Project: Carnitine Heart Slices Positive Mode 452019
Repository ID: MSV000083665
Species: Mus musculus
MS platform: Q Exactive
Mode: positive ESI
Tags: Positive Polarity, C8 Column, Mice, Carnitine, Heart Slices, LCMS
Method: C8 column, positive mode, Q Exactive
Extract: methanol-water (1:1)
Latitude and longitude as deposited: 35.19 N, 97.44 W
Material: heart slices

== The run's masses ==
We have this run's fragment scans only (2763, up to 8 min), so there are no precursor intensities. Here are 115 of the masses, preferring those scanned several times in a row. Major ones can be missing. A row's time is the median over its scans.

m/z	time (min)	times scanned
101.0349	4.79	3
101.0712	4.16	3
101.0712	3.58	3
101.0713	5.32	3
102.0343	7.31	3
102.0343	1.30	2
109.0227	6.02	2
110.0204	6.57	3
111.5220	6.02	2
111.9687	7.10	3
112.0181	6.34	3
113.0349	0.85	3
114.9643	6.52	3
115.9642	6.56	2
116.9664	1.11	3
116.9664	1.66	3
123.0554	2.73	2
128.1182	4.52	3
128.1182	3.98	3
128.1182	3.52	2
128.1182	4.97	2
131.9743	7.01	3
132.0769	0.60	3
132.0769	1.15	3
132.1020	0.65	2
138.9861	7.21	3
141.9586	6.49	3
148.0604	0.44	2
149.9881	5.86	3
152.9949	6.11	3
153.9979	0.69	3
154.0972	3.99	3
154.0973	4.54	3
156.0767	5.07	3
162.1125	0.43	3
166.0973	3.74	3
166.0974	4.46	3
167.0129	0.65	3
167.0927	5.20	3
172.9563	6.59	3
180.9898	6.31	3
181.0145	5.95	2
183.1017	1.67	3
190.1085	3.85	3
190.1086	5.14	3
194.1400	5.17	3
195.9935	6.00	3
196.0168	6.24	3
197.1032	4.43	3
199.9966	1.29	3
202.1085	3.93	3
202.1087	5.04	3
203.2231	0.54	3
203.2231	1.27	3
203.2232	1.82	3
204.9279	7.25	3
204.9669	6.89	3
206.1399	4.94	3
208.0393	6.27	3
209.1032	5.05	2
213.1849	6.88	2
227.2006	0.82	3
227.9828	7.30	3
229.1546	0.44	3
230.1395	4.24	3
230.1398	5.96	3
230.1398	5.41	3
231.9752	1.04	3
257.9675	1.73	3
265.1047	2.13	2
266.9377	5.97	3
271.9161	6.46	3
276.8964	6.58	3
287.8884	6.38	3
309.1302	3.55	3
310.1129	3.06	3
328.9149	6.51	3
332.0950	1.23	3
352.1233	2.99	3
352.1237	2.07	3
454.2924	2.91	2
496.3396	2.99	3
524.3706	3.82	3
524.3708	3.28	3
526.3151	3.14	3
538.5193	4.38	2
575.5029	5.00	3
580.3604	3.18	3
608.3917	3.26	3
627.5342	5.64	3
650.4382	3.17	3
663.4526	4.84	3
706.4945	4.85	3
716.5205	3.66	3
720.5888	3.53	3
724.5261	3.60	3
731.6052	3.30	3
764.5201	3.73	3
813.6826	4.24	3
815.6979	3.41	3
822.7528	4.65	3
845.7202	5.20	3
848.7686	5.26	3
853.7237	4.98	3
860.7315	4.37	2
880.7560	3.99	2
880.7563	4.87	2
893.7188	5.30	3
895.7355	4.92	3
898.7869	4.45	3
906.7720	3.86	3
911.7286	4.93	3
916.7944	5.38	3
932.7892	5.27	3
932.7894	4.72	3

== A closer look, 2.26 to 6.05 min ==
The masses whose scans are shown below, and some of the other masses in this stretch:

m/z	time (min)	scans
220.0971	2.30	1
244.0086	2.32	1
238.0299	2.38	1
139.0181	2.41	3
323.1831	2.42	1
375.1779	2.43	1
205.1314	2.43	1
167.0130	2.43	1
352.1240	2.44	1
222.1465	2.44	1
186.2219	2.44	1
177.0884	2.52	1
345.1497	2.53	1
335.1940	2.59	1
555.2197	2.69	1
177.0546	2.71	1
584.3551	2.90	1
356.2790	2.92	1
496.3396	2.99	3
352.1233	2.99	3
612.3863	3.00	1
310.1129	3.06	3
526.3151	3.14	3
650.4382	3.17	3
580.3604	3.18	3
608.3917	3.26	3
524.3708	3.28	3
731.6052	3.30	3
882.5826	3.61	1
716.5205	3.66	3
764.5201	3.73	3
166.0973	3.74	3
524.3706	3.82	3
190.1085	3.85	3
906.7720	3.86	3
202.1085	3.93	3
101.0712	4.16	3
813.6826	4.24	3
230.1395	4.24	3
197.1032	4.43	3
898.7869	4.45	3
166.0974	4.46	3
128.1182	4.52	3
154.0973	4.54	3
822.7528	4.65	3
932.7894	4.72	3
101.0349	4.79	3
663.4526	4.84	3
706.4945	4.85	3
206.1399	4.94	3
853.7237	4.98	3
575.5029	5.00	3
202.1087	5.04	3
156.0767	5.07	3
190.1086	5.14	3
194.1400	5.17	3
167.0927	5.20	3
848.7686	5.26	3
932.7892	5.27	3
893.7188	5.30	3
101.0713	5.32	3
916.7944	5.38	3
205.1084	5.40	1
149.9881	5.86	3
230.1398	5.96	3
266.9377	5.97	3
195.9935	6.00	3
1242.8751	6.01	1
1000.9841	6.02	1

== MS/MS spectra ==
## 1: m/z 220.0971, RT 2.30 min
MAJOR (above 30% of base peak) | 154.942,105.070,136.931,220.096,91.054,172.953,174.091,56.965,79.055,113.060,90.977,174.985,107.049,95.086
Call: Best ion formula, uncertain: C12H14NO3+.
Assigned peaks: m/z 220.096 precursor; m/z 174.091 C11H12NO+ loss of CH2O2; m/z 113.060 C6H9O2+ loss of C6H5NO; m/z 107.049 C7H7O+ loss of C5H7NO2; m/z 105.070 C8H9+ loss of C4H5NO3; m/z 95.086 C7H11+ loss of C5H3NO3; m/z 91.054 C7H7+ loss of C5H7NO3; m/z 79.055 C6H7+ loss of C6H7NO3

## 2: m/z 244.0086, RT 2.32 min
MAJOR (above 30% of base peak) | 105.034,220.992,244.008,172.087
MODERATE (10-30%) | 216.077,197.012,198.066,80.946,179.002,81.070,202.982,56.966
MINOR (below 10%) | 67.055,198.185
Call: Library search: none. No confident formula.

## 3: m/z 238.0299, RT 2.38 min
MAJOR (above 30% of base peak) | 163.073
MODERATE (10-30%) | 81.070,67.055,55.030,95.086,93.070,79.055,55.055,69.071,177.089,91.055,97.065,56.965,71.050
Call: Best ion formula, uncertain: C12H9NNaOS+. Another ion of the same compound would help confirm this.

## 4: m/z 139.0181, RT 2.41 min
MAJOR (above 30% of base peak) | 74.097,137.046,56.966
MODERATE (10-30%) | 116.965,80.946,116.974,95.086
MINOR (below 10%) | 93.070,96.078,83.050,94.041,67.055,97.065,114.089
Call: Reads as inorganic or metal-containing ion. A better scan would help confirm this.

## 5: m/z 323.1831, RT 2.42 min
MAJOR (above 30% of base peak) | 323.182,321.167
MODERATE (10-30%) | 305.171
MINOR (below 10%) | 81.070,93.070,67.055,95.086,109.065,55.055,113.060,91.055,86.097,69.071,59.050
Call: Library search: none. No confident formula. Low-mass fragments fit 113.060 C6H9O2+, 109.065 C7H9O+, 95.086 C7H11+, 93.070 C7H9+, 91.055 C7H7+, 86.097 C5H12N+, 81.070 C6H9+, 69.071 C5H9+, 67.055 C5H7+, 59.050 C3H7O+, 55.055 C4H7+.

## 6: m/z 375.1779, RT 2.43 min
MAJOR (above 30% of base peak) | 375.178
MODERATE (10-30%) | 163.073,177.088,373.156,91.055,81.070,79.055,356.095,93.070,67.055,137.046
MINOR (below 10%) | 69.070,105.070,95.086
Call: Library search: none. No confident formula. Low-mass fragments fit 105.070 C8H9+, 95.086 C7H11+, 93.070 C7H9+, 91.055 C7H7+, 81.070 C6H9+, 79.055 C6H7+, 69.070 C5H9+, 67.055 C5H7+. Commonly read as 91.055 (benzyl or tropylium), though other structures fit.

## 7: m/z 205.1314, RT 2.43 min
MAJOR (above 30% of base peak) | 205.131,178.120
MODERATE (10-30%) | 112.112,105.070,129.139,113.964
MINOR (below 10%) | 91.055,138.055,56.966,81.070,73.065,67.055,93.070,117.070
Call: The ion is C10H18N2NaO+. A better scan would help confirm this.
Assigned peaks: m/z 205.131 precursor; m/z 178.120 C9H17NNaO+ loss of HCN; m/z 129.139 C7H17N2+ loss of C3HNaO; m/z 117.070 C9H9+; m/z 112.112 C7H14N+ loss of C3H4NNaO; m/z 105.070 C8H9+; m/z 93.070 C7H9+ loss of C3H9N2NaO; m/z 91.055 C7H7+; m/z 81.070 C6H9+ loss of C4H9N2NaO; m/z 73.065 C4H9O+ loss of C6H9N2Na; m/z 67.055 C5H7+ loss of C5H11N2NaO

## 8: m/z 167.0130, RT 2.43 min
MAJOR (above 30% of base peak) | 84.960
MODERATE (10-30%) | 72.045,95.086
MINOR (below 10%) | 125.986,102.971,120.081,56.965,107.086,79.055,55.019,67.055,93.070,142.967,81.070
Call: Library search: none. No confident formula. Low-mass fragments fit 72.045 C3H6NO+.

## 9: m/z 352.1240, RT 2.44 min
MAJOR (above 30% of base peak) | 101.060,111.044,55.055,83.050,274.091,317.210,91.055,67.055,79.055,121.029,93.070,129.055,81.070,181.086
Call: Best ion formula, uncertain: C13H22NO10+. A better scan would help confirm this.
Assigned peaks: m/z 181.086 C10H13O3+ loss of C3H9NO7; m/z 129.055 C6H9O3+; m/z 121.029 C7H5O2+; m/z 111.044 C6H7O2+; m/z 101.060 C5H9O2+; m/z 93.070 C7H9+; m/z 91.055 C7H7+; m/z 83.050 C5H7O+; m/z 81.070 C6H9+; m/z 79.055 C6H7+; m/z 67.055 C5H7+; m/z 55.055 C4H7+

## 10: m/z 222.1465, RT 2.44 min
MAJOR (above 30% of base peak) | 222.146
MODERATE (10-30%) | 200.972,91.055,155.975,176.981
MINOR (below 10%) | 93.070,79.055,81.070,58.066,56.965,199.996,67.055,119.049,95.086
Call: The ion is C11H21NNaO2+. Another ion of the same compound would help confirm this.
Assigned peaks: m/z 222.146 precursor; m/z 95.086 C7H11+ loss of C4H10NNaO2; m/z 93.070 C7H9+; m/z 91.055 C7H7+; m/z 81.070 C6H9+ loss of C5H12NNaO2; m/z 79.055 C6H7+; m/z 67.055 C5H7+ loss of C6H14NNaO2; m/z 58.066 C3H8N+ loss of C8H13NaO2

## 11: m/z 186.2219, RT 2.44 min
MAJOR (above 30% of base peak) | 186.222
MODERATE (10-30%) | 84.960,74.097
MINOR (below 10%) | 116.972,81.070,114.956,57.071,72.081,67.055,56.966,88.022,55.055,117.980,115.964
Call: Best ion formula, uncertain: C12H28N+.

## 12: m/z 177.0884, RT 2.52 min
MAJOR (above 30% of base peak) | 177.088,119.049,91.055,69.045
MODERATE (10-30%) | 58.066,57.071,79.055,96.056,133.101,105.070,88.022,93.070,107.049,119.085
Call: Best ion formula, uncertain: C7H9N6+. This spectrum alone may not be enough to confirm it.

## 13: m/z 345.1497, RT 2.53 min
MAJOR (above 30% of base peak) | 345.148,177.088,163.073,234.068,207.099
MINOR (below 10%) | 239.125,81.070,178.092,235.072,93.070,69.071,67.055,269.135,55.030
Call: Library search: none. No confident formula. Low-mass fragments fit 93.070 C7H9+, 81.070 C6H9+, 69.071 C5H9+, 67.055 C5H7+, 55.030 C2H3N2+.

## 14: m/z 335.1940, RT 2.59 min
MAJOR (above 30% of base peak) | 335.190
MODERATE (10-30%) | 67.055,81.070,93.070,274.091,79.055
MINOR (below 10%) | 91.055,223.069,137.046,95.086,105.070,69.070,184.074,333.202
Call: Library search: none. No confident formula. Low-mass fragments fit 105.070 C8H9+, 95.086 C7H11+, 93.070 C7H9+, 91.055 C7H7+, 81.070 C6H9+, 79.055 C6H7+, 69.070 C5H9+, 67.055 C5H7+. Commonly read as 91.055 (benzyl or tropylium), though other structures fit.

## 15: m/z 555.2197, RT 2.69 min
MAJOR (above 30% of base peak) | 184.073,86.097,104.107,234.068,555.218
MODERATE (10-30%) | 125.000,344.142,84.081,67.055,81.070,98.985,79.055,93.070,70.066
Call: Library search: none. No confident formula. Low-mass fragments fit 104.107 C5H14NO+, 93.070 C7H9+, 86.097 C5H12N+, 84.081 C5H10N+, 81.070 C6H9+, 79.055 C6H7+, 70.066 C4H8N+, 67.055 C5H7+. Commonly read as 104.107 (choline), 84.081 (lysine or pipecolate immonium), though other structures fit.

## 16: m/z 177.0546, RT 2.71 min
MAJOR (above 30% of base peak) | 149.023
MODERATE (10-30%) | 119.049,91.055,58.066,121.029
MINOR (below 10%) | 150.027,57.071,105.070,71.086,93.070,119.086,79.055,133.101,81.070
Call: Best ion formula, uncertain: C10H9O3+.
Chance of each structure for C10H10O4 [M+H-H2O]+: Monoethyl phthalate, CCOC(=O)c1ccccc1C(=O)O: 0.11; something else: 0.89
Assigned peaks: m/z 149.023 C8H5O3+ loss of C2H4; m/z 121.029 C7H5O2+ loss of C3H4O; m/z 119.049 C8H7O+ loss of C2H2O2; m/z 105.070 C8H9+ loss of C2O3; m/z 93.070 C7H9+ loss of C3O3; m/z 91.055 C7H7+ loss of C3H2O3; m/z 79.055 C6H7+ loss of C4H2O3

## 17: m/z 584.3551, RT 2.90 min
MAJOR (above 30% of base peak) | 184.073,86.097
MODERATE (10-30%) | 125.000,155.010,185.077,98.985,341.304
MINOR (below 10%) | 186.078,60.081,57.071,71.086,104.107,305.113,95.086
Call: Best ion formula, uncertain: C27H55NO10P+. Another ion of the same compound would help confirm this.
Assigned peaks: m/z 341.304 C21H41O3+; m/z 184.073 C5H15NO4P+; m/z 155.010 C3H8O5P+; m/z 125.000 C2H6O4P+; m/z 104.107 C5H14NO+; m/z 98.985 H4O4P+; m/z 95.086 C7H11+; m/z 86.097 C5H12N+; m/z 71.086 C5H11+; m/z 60.081 C3H10N+; m/z 57.071 C4H9+

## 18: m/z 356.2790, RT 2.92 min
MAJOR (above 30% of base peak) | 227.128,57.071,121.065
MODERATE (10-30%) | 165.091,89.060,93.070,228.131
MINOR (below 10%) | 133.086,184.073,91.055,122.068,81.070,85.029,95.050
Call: The ion is C20H38NO4+. Likely class: Benzene and substituted derivatives.
Assigned peaks: m/z 227.128 C12H19O4+ loss of C8H19N; m/z 165.091 C10H13O2+; m/z 121.065 C8H9O+; m/z 95.050 C6H7O+; m/z 93.070 C7H9+; m/z 91.055 C7H7+; m/z 85.029 C4H5O2+; m/z 81.070 C6H9+; m/z 57.071 C4H9+

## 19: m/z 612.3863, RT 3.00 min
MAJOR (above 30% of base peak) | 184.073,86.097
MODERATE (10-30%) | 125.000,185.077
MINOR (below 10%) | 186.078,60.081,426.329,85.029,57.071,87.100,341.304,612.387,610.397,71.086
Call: C29H59NO10P+; most likely C29H58NO10P as [M+H]+. No structure assigned. Likely class: Glycerophospholipids.
Assigned peaks: m/z 612.387 precursor; m/z 184.073 C5H15NO4P+; m/z 125.000 C2H6O4P+; m/z 86.097 C5H12N+; m/z 85.029 C4H5O2+; m/z 60.081 C3H10N+; m/z 57.071 C4H9+

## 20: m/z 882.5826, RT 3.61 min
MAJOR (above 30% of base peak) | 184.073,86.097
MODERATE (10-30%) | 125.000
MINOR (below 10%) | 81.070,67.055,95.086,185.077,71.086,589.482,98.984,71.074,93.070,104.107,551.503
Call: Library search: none. No confident formula. Low-mass fragments fit 95.086 C7H11+, 86.097 C5H12N+, 81.070 C6H9+, 67.055 C5H7+.

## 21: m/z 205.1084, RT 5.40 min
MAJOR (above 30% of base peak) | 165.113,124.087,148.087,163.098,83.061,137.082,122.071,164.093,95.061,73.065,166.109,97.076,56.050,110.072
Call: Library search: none. Ranked ion formulas (unconfirmed): C10H13N4O+ 0.58. Under C10H13N4O+: assigned ions: 163.098 C8H11N4+, 148.087 C8H10N3+, 137.082 C6H9N4+, 124.087 C6H10N3+, 122.071 C6H8N3+, 110.072 C5H8N3+, 97.076 C5H9N2+, 95.061 C5H7N2+, 83.061 C4H7N2+, 73.065 C4H9O+, 56.050 C3H6N+. Neutral losses: C2H2O to 163.098.

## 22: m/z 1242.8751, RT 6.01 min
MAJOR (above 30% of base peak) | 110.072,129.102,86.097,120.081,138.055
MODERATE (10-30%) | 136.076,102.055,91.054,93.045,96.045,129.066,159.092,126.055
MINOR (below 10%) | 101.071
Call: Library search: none. No confident formula. Low-mass fragments fit 159.092 C10H11N2+, 136.076 C8H10NO+, 129.066 C5H9N2O2+, 120.081 C8H10N+, 110.072 C5H8N3+, 102.055 C4H8NO2+, 101.071 C4H9N2O+, 96.045 C5H6NO+, 93.045 C5H5N2+, 91.054 C7H7+, 86.097 C5H12N+. Commonly read as 136.076 (tyrosine immonium), 120.081 (phenylalanine immonium), 110.072 (histidine immonium), though other structures fit.

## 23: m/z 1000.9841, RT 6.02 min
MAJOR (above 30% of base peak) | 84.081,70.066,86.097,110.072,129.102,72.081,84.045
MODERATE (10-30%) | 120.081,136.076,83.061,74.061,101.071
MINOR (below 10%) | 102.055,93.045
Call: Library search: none. No confident formula. Low-mass fragments fit 120.081 C8H10N+, 110.072 C5H8N3+, 102.055 C4H8NO2+, 101.071 C4H9N2O+, 93.045 C5H5N2+, 86.097 C5H12N+, 84.081 C5H10N+, 84.045 C4H6NO+, 83.061 C4H7N2+, 74.061 C3H8NO+, 72.081 C4H10N+, 70.066 C4H8N+. Commonly read as 120.081 (phenylalanine immonium), 110.072 (histidine immonium), 86.097 (leucine or isoleucine immonium), though other structures fit.

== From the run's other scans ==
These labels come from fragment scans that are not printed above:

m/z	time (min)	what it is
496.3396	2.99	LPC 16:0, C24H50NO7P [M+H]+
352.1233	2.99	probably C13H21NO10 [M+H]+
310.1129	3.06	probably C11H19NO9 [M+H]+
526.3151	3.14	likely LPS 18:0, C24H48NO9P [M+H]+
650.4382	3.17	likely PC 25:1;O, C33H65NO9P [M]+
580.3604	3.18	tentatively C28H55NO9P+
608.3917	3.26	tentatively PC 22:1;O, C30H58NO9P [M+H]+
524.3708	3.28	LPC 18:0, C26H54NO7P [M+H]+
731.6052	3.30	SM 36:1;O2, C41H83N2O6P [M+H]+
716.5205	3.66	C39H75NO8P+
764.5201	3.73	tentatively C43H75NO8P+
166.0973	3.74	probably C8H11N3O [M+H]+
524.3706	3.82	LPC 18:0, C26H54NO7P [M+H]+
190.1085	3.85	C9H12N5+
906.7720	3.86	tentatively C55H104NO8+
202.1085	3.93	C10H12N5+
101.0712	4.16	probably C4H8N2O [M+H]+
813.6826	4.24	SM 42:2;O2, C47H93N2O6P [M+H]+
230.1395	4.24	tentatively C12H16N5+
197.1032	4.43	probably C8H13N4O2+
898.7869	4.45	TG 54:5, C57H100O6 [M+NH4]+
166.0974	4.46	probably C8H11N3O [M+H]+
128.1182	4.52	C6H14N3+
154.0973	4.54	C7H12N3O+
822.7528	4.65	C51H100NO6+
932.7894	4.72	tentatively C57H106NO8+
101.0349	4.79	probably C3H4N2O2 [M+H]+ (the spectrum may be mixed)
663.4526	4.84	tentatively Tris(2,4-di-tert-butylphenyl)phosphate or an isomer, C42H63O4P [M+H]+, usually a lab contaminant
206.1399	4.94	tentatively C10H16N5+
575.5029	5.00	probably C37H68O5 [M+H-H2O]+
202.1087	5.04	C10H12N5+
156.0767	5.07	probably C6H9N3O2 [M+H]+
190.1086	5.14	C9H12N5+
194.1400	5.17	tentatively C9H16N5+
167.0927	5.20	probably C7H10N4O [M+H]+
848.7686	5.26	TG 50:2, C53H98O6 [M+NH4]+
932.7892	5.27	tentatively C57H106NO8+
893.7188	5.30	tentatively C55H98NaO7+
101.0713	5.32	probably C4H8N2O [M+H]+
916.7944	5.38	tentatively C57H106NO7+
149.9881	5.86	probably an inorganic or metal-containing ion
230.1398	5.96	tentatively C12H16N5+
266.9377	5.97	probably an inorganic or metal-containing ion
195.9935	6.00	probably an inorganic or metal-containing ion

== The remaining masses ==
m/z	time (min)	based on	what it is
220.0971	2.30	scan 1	tentatively C12H14NO3+
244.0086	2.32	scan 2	not assigned
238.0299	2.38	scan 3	tentatively C12H9NNaOS+
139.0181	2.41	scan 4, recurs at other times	probably an inorganic or metal-containing ion (perhaps background, or a peak's tail)
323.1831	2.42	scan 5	not assigned
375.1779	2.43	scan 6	not assigned
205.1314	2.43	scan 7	probably C10H18N2NaO+
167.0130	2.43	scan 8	not assigned
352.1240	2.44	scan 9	tentatively C13H22NO10+
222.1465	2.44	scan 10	probably C11H21NNaO2+
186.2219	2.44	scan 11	tentatively C12H28N+
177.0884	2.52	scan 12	tentatively C7H9N6+
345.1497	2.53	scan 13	not assigned
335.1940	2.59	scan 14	not assigned
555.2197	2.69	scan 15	not assigned
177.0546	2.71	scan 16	tentatively C10H9O3+
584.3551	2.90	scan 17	tentatively C27H55NO10P+
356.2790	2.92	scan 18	C20H38NO4+
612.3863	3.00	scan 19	probably C29H58NO10P [M+H]+
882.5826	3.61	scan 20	not assigned
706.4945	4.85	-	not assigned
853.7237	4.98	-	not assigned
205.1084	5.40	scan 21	not assigned
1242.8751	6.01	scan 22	not assigned
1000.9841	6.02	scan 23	not assigned